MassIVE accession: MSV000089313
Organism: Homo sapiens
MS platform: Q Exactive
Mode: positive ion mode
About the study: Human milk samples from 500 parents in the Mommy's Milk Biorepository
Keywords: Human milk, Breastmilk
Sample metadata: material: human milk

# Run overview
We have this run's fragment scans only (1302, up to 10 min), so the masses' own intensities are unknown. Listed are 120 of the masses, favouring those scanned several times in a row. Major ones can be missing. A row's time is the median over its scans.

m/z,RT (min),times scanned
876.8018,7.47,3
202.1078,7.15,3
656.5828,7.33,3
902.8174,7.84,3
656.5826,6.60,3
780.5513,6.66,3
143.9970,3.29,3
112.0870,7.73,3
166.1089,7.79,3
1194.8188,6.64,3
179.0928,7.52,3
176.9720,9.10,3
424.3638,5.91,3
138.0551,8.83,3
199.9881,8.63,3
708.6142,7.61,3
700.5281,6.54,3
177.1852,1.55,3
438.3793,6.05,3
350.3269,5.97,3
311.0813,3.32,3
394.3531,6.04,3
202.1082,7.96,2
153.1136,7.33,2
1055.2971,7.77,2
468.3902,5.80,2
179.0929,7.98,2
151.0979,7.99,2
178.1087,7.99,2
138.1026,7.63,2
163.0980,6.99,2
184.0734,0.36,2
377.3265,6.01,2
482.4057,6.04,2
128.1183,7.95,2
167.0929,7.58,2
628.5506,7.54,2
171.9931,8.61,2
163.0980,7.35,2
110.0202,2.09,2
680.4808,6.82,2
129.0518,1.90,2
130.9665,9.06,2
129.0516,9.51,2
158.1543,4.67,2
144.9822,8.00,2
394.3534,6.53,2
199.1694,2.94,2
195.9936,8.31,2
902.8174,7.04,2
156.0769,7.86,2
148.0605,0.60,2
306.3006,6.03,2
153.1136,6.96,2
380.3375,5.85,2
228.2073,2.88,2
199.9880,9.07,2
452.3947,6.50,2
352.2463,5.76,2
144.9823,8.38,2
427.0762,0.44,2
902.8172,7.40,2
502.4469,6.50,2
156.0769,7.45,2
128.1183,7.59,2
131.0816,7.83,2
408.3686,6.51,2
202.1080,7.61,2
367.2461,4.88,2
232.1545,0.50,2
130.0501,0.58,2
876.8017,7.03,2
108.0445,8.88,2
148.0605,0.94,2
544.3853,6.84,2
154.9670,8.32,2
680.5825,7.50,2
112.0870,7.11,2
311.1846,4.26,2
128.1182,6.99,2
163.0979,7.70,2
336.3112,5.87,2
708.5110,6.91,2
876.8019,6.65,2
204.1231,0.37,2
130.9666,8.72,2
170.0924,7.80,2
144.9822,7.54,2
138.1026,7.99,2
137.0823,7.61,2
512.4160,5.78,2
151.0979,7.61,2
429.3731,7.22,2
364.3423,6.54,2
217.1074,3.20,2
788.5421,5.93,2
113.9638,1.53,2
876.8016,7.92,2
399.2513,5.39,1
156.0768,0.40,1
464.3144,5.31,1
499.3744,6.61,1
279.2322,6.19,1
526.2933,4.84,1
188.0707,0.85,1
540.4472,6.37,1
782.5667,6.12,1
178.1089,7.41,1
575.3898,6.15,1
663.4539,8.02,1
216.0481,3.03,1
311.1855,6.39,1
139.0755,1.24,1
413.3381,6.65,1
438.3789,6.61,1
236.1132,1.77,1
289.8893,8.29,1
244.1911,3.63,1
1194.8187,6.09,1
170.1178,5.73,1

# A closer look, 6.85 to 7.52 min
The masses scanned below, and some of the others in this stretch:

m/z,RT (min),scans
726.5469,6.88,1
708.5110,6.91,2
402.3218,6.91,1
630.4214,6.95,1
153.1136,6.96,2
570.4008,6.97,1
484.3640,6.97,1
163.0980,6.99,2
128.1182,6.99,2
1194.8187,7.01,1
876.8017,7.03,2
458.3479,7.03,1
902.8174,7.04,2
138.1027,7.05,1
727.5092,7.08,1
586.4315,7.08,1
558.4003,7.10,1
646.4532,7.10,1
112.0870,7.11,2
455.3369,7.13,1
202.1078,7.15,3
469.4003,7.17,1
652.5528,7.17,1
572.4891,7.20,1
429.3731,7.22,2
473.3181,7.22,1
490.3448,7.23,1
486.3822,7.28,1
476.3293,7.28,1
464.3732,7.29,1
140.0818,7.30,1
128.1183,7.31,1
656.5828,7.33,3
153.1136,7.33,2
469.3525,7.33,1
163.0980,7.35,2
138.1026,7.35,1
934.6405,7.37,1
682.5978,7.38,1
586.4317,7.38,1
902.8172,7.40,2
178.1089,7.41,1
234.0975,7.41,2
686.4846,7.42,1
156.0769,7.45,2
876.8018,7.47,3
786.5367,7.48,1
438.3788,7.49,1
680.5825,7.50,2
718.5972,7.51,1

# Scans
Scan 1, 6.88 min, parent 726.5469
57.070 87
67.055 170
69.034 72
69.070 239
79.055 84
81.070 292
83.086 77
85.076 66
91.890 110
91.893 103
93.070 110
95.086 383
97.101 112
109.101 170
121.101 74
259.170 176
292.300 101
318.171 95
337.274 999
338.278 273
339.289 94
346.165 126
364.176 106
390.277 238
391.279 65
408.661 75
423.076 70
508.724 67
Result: Best ion formula, uncertain: C41H77NO7P+. A better scan would help confirm this. (p = 0.78).
Annotated peaks: 57.070: C4H9+; 67.055: C5H7+; 69.034: C4H5O+; 69.070: C5H9+; 79.055: C6H7+; 81.070: C6H9+; 83.086: C6H11+; 93.070: C7H9+; 95.086: C7H11+; 97.101: C7H13+; 109.101: C8H13+; 121.101: C9H13+; 259.170: C17H23O2+; 292.300: C20H38N+; 318.171: C18H24NO4+; 337.274: C21H37O3+; 339.289: C21H39O3+; 390.277: C20H41NO4P+

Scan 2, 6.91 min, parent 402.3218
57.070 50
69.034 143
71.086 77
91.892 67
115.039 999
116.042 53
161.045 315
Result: Likely formula C22H40O5 ([M+NH4]+, ion C22H44NO5+). (p = 0.99).
Chance of each structure for C22H40O5 [M+NH4]+: 0.35 dioctyl oxolane-2,5-dicarboxylate, CCCCCCCCOC(=O)C1CCC(C(=O)OCCCCCCCC)O1; 0.30 bis(2-ethylhexyl) oxolane-2,5-dicarboxylate, CCCCC(CC)COC(=O)C1CCC(C(=O)OCC(CC)CCCC)O1; 0.35 not listed
Annotated peaks: 57.070: C4H9+; 69.034: C4H5O+; 71.086: C5H11+; 115.039: C5H7O3+; 161.045: C6H9O5+

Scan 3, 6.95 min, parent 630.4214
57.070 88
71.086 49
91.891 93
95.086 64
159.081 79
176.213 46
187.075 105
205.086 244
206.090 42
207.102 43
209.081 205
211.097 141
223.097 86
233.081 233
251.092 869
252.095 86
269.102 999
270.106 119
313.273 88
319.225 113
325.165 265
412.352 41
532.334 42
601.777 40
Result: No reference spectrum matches. Formula: undetermined. Low-mass fragments fit 95.086 C7H11+, 57.070 C4H9+.

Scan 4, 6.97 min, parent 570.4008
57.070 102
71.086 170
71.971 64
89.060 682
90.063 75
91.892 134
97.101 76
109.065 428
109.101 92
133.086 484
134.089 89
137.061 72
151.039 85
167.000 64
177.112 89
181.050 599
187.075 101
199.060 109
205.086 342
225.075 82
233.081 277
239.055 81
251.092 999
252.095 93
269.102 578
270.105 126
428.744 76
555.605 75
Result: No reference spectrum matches. Formula: undetermined. Low-mass fragments fit 133.086 C6H13O3+, 109.101 C8H13+, 109.065 C7H9O+, 97.101 C7H13+, 89.060 C4H9O2+, 71.086 C5H11+.

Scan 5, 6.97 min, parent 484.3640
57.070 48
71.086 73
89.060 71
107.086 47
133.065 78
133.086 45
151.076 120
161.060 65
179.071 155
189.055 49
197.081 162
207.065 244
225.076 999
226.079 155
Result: Likely formula C27H46O6 ([M+NH4]+, ion C27H50NO6+). (p = 0.96).
Annotated peaks: 57.070: C4H9+; 71.086: C5H11+; 107.086: C8H11+; 133.065: C9H9O+; 151.076: C9H11O2+; 161.060: C10H9O2+; 179.071: C10H11O3+; 189.055: C11H9O3+; 197.081: C10H13O4+; 207.065: C11H11O4+; 225.076: C11H13O5+

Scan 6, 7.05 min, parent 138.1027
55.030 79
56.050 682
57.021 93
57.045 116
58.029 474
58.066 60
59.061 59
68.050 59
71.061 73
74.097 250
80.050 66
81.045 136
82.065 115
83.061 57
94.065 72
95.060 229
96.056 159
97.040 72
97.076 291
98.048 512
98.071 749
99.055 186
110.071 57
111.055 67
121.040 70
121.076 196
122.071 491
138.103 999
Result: Ion formula C7H12N3+; adduct and structure open. (p = 0.98).
Annotated peaks: 55.030: C2H3N2+ (C5H9N lost); 56.050: C3H6N+ (C4H6N2 lost); 57.045: C2H5N2+ (C5H7N lost); 58.066: C3H8N+ (C4H4N2 lost); 59.061: C2H7N2+ (C5H5N lost); 68.050: C4H6N+ (C3H6N2 lost); 71.061: C3H7N2+ (C4H5N lost); 80.050: C5H6N+ (C2H6N2 lost); 81.045: C4H5N2+ (C3H7N lost); 82.065: C5H8N+ (C2H4N2 lost); 83.061: C4H7N2+ (C3H5N lost); 94.065: C6H8N+ (CH4N2 lost); 95.060: C5H7N2+ (C2H5N lost); 96.056: C4H6N3+ (C3H6 lost); 97.076: C5H9N2+ (C2H3N lost); 98.071: C4H8N3+ (C3H4 lost); 110.071: C5H8N3+ (C2H4 lost); 121.076: C7H9N2+ (NH3 lost); 122.071: C6H8N3+ (CH4 lost); 138.103: precursor

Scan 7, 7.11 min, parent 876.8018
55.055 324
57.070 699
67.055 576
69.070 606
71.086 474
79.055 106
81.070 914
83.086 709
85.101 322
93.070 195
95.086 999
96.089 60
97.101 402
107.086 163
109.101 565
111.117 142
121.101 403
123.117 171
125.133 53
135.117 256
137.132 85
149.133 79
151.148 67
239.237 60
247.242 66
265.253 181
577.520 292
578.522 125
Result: Level 3: TG 52:2 | C55H102O6 | [M+NH4]+. Only the total of carbons and double bonds is known.
Annotated peaks: 55.055: C4H7+; 57.070: C4H9+; 67.055: C5H7+; 69.070: C5H9+; 71.086: C5H11+; 79.055: C6H7+; 81.070: C6H9+; 83.086: C6H11+; 85.101: C6H13+; 93.070: C7H9+; 95.086: C7H11+; 97.101: C7H13+; 107.086: C8H11+; 109.101: C8H13+; 111.117: C8H15+; 121.101: C9H13+; 123.117: C9H15+; 125.133: C9H17+; 135.117: C10H15+; 137.132: C10H17+; 149.133: C11H17+; 151.148: C11H19+; 239.237: C16H31O+; 247.242: C18H31+; 265.253: C18H33O+; 577.520: C37H69O4+

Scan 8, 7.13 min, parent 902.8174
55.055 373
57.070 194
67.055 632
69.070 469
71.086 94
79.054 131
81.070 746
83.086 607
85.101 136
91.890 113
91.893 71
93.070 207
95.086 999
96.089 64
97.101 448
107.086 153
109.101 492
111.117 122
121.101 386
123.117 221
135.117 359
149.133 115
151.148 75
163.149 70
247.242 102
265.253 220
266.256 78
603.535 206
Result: [M+NH4]+ of TG 54:3, C57H104O6 (rule-based lipid annotation). Only the total of carbons and double bonds is known.
Annotated peaks: 55.055: C4H7+; 57.070: C4H9+; 67.055: C5H7+; 69.070: C5H9+; 71.086: C5H11+; 79.054: C6H7+; 81.070: C6H9+; 83.086: C6H11+; 85.101: C6H13+; 93.070: C7H9+; 95.086: C7H11+; 97.101: C7H13+; 107.086: C8H11+; 109.101: C8H13+; 111.117: C8H15+; 121.101: C9H13+; 123.117: C9H15+; 135.117: C10H15+; 149.133: C11H17+; 151.148: C11H19+; 163.149: C12H19+; 247.242: C18H31+; 265.253: C18H33O+; 603.535: C39H71O4+

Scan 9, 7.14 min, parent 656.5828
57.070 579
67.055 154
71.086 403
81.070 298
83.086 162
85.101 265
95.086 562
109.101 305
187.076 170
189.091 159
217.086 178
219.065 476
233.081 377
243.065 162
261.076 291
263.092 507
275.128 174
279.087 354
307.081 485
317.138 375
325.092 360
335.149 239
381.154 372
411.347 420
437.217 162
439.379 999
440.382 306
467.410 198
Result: Lipid: TG 36:0 (C39H74O6, [M+NH4]+). Only the total of carbons and double bonds is known.
Annotated peaks: 57.070: C4H9+; 67.055: C5H7+; 71.086: C5H11+; 81.070: C6H9+; 83.086: C6H11+; 85.101: C6H13+; 95.086: C7H11+; 109.101: C8H13+; 187.076: C12H11O2+; 189.091: C12H13O2+; 411.347: C25H47O4+; 439.379: C27H51O4+; 467.410: C29H55O4+ (C10H23NO2 lost)

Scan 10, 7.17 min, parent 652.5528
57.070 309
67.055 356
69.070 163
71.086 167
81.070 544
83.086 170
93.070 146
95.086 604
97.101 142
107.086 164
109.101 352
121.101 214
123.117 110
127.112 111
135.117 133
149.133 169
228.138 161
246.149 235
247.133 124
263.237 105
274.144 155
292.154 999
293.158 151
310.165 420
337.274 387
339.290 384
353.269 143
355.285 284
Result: Ion formula C39H74NO6+; adduct and structure open. (p = 0.92). Class: Glycerolipids.
Annotated peaks: 57.070: C4H9+; 67.055: C5H7+; 69.070: C5H9+; 71.086: C5H11+; 81.070: C6H9+; 83.086: C6H11+; 93.070: C7H9+; 95.086: C7H11+; 97.101: C7H13+; 107.086: C8H11+; 109.101: C8H13+; 121.101: C9H13+; 123.117: C9H15+; 127.112: C8H15O+; 135.117: C10H15+; 149.133: C11H17+; 228.138: C15H18NO+; 246.149: C15H20NO2+; 247.133: C15H19O3+; 263.237: C18H31O+; 274.144: C16H20NO3+; 292.154: C16H22NO4+; 310.165: C16H24NO5+; 337.274: C21H37O3+; 339.290: C21H39O3+; 353.269: C21H37O4+; 355.285: C21H39O4+

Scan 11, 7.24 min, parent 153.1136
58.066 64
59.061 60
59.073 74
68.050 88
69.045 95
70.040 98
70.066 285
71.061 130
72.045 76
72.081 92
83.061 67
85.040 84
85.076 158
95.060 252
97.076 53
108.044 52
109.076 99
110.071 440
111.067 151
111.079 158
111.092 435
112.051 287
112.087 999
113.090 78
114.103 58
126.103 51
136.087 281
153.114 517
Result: Ion formula C7H13N4+; adduct and structure open. (p = 0.98).
Annotated peaks: 58.066: C3H8N+ (C4H5N3 lost); 59.061: C2H7N2+ (C5H6N2 lost); 68.050: C4H6N+ (C3H7N3 lost); 69.045: C3H5N2+ (C4H8N2 lost); 70.066: C4H8N+ (C3H5N3 lost); 71.061: C3H7N2+ (C4H6N2 lost); 72.081: C4H10N+ (C3H3N3 lost); 83.061: C4H7N2+ (C3H6N2 lost); 85.076: C4H9N2+ (C3H4N2 lost); 95.060: C5H7N2+ (C2H6N2 lost); 97.076: C5H9N2+ (C2H4N2 lost); 109.076: C6H9N2+ (CH4N2 lost); 110.071: C5H8N3+ (C2H5N lost); 111.067: C4H7N4+ (C3H6 lost); 111.092: C6H11N2+ (CH2N2 lost); 112.087: C5H10N3+ (C2H3N lost); 114.103: C5H12N3+ (C2HN lost); 126.103: C6H12N3+ (HCN lost); 136.087: C7H10N3+ (NH3 lost); 153.114: precursor

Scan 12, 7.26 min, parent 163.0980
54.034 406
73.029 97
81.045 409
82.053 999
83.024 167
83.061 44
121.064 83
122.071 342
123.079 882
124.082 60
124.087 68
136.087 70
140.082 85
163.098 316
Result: Ion formula C8H11N4+; adduct and structure open. (p = 1.00).
Annotated peaks: 54.034: C3H4N+ (C5H7N3 lost); 81.045: C4H5N2+ (C4H6N2 lost); 83.061: C4H7N2+ (C4H4N2 lost); 122.071: C6H8N3+ (C2H3N lost); 123.079: C6H9N3+•; 124.087: C6H10N3+ (C2HN lost); 136.087: C7H10N3+ (HCN lost); 163.098: precursor

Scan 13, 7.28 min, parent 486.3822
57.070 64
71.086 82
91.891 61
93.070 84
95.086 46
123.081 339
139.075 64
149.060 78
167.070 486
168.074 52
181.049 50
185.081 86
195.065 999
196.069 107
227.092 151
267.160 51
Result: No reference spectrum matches. Formula: undetermined. Low-mass fragments fit 167.070 C9H11O3+, 123.081 C8H11O+, 93.070 C7H9+, 71.086 C5H11+, 57.070 C4H9+.

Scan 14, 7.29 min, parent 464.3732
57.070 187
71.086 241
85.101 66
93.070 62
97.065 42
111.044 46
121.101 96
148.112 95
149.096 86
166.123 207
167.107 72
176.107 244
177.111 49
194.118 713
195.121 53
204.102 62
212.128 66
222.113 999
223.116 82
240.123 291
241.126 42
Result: Ion formula C28H50NO4+; adduct and structure open. (p = 0.93). Class: Fatty Acyls.
Annotated peaks: 57.070: C4H9+; 71.086: C5H11+; 85.101: C6H13+; 93.070: C7H9+; 97.065: C6H9O+; 111.044: C6H7O2+; 121.101: C9H13+; 148.112: C10H14N+; 149.096: C10H13O+; 166.123: C10H16NO+; 167.107: C10H15O2+; 176.107: C11H14NO+; 194.118: C11H16NO2+; 204.102: C12H14NO2+; 212.128: C11H18NO3+; 222.113: C12H16NO3+; 240.123: C12H18NO4+

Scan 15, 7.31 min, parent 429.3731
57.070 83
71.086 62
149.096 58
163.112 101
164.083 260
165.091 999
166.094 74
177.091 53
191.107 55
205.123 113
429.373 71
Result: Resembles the [M+H]+ spectrum of alpha-Tocopherol (Cc1c(C)c2c(c(C)c1O)CCC(C)(CCCC(C)CCCC(C)CCCC(C)C)O2, m/z 431.3884); the precursor differs by -H2. 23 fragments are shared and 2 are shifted. Ion C29H49O2+, neutral C29H48O2. Likely change: two fewer hydrogens (one more ring or double bond). The link is tentative.
Annotated peaks: 57.070: C4H9+; 71.086: C5H11+; 149.096: C10H13O+; 163.112: C11H15O+; 164.083: C10H12O2+•; 165.091: C10H13O2+; 177.091: C11H13O2+; 191.107: C12H15O2+; 205.123: C13H17O2+; 429.373: precursor

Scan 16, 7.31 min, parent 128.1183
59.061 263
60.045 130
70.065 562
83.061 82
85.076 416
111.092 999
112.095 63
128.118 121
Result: Ion formula C6H14N3+; adduct and structure open. (p = 1.00).
Chance of each structure for C6H13N3 [M+H]+: 0.10 2-(2-methyl-4,5-dihydroimidazol-1-yl)ethanamine, CC1=NCCN1CCN; 0.90 not listed
Annotated peaks: 59.061: C2H7N2+ (C4H7N lost); 70.065: C4H8N+ (C2H6N2 lost); 83.061: C4H7N2+ (C2H7N lost); 85.076: C4H9N2+ (C2H5N lost); 111.092: C6H11N2+ (NH3 lost); 128.118: precursor

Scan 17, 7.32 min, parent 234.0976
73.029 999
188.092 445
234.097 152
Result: Ion formula C9H16NO6+; adduct and structure open. (p = 0.99). Class: Carboxylic acids and derivatives.
Chance of each structure for C9H15NO6 [M+H]+: 0.42 2-[bis(2-formyloxyethyl)amino]ethyl formate, O=COCCN(CCOC=O)CCOC=O; 0.05 3-[bis(2-formyloxyethyl)amino]propanoic acid, O=COCCN(CCOC=O)CCC(=O)O; 0.04 3-[bis(2-carboxyethyl)amino]propanoic acid, O=C(O)CCN(CCC(=O)O)CCC(=O)O; 0.49 not listed
Annotated peaks: 73.029: C3H5O2+ (C6H11NO4 lost); 188.092: C8H14NO4+ (CH2O2 lost); 234.097: precursor

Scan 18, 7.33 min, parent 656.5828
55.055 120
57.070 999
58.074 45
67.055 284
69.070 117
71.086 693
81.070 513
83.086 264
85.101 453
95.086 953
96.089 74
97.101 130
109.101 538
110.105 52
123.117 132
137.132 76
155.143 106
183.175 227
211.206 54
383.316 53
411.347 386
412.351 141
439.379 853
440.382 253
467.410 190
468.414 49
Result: Level 3: TG 36:0 | C39H74O6 | [M+NH4]+.
Annotated peaks: 55.055: C4H7+; 57.070: C4H9+; 67.055: C5H7+; 69.070: C5H9+; 71.086: C5H11+; 81.070: C6H9+; 83.086: C6H11+; 85.101: C6H13+; 95.086: C7H11+; 97.101: C7H13+; 109.101: C8H13+; 123.117: C9H15+; 137.132: C10H17+; 155.143: C10H19O+; 183.175: C12H23O+; 211.206: C14H27O+; 383.316: C23H43O4+; 411.347: C25H47O4+; 439.379: C27H51O4+; 467.410: C29H55O4+ (C10H23NO2 lost)

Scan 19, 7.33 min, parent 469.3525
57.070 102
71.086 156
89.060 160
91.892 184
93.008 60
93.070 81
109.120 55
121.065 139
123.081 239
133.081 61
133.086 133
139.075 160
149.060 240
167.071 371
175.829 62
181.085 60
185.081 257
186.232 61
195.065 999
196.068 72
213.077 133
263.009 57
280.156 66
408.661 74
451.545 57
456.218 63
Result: Likely formula C27H48O6 ([M+H]+, ion C27H49O6+). (p = 0.71).
Annotated peaks: 57.070: C4H9+; 71.086: C5H11+; 93.070: C7H9+; 121.065: C8H9O+; 123.081: C8H11O+; 139.075: C8H11O2+; 149.060: C9H9O2+; 167.071: C9H11O3+; 181.085: C10H13O3+; 185.081: C9H13O4+; 195.065: C10H11O4+; 213.077: C10H13O5+

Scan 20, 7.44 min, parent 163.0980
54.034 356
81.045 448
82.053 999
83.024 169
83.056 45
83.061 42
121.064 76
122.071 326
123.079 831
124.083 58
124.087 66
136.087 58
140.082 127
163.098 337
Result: Ion formula C8H11N4+; adduct and structure open. (p = 1.00).
Annotated peaks: 54.034: C3H4N+ (C5H7N3 lost); 81.045: C4H5N2+ (C4H6N2 lost); 83.061: C4H7N2+ (C4H4N2 lost); 122.071: C6H8N3+ (C2H3N lost); 123.079: C6H9N3+•; 124.087: C6H10N3+ (C2HN lost); 136.087: C7H10N3+ (HCN lost); 163.098: precursor

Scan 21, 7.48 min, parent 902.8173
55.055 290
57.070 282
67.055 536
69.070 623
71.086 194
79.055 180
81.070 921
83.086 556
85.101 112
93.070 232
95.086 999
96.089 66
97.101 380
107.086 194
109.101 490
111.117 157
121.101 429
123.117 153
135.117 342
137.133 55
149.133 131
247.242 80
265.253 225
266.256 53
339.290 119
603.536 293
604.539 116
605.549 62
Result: triacylglycerol; TG 54:3; C57H104O6; [M+NH4]+.
Annotated peaks: 55.055: C4H7+; 57.070: C4H9+; 67.055: C5H7+; 69.070: C5H9+; 71.086: C5H11+; 79.055: C6H7+; 81.070: C6H9+; 83.086: C6H11+; 85.101: C6H13+; 93.070: C7H9+; 95.086: C7H11+; 97.101: C7H13+; 107.086: C8H11+; 109.101: C8H13+; 111.117: C8H15+; 121.101: C9H13+; 123.117: C9H15+; 135.117: C10H15+; 137.133: C10H17+; 149.133: C11H17+; 247.242: C18H31+; 265.253: C18H33O+; 339.290: C21H39O3+; 603.536: C39H71O4+

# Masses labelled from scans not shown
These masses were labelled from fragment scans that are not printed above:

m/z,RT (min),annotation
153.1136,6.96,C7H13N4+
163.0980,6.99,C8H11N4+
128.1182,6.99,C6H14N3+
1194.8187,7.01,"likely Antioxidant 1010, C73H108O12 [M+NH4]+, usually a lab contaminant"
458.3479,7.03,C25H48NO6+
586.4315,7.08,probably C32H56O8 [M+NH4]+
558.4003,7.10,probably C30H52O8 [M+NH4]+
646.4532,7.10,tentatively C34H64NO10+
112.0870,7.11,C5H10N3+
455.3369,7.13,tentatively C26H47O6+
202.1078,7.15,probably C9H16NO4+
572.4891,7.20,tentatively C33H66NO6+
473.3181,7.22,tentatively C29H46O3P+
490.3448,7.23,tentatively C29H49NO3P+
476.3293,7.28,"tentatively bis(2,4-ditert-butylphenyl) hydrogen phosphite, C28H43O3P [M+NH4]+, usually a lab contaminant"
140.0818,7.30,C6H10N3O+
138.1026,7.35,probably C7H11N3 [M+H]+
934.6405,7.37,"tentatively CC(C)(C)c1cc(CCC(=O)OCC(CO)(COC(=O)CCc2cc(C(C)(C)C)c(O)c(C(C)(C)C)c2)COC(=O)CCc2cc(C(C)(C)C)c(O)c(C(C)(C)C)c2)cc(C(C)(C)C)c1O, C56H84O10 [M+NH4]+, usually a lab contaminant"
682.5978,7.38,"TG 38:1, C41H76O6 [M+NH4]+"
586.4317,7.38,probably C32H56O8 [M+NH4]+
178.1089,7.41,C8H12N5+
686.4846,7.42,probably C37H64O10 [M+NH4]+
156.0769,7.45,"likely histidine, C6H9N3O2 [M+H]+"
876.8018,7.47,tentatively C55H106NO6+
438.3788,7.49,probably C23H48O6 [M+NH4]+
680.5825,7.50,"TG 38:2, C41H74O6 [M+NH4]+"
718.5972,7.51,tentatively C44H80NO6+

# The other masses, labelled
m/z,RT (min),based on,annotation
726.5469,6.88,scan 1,tentatively C41H77NO7P+
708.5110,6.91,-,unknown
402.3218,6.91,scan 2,probably C22H40O5 [M+NH4]+
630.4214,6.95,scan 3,unknown
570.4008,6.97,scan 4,unknown
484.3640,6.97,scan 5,probably C27H46O6 [M+NH4]+
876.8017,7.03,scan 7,"TG 52:2, C55H102O6 [M+NH4]+"
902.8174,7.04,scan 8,"TG 54:3, C57H104O6 [M+NH4]+"
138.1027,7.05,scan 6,C7H12N3+
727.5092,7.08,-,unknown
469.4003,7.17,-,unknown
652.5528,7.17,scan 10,C39H74NO6+
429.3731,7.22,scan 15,probably C29H48O2 [M+H]+
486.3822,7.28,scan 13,unknown
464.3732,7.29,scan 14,C28H50NO4+
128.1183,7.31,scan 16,C6H14N3+
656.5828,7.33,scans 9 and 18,"TG 36:0, C39H74O6 [M+NH4]+"
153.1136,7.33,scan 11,C7H13N4+
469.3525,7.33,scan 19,probably C27H48O6 [M+H]+
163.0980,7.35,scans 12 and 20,C8H11N4+
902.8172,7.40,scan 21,"TG 54:3, C57H104O6 [M+NH4]+"
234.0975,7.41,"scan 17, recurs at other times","C9H16NO6+ (perhaps background, or a peak's tail)"
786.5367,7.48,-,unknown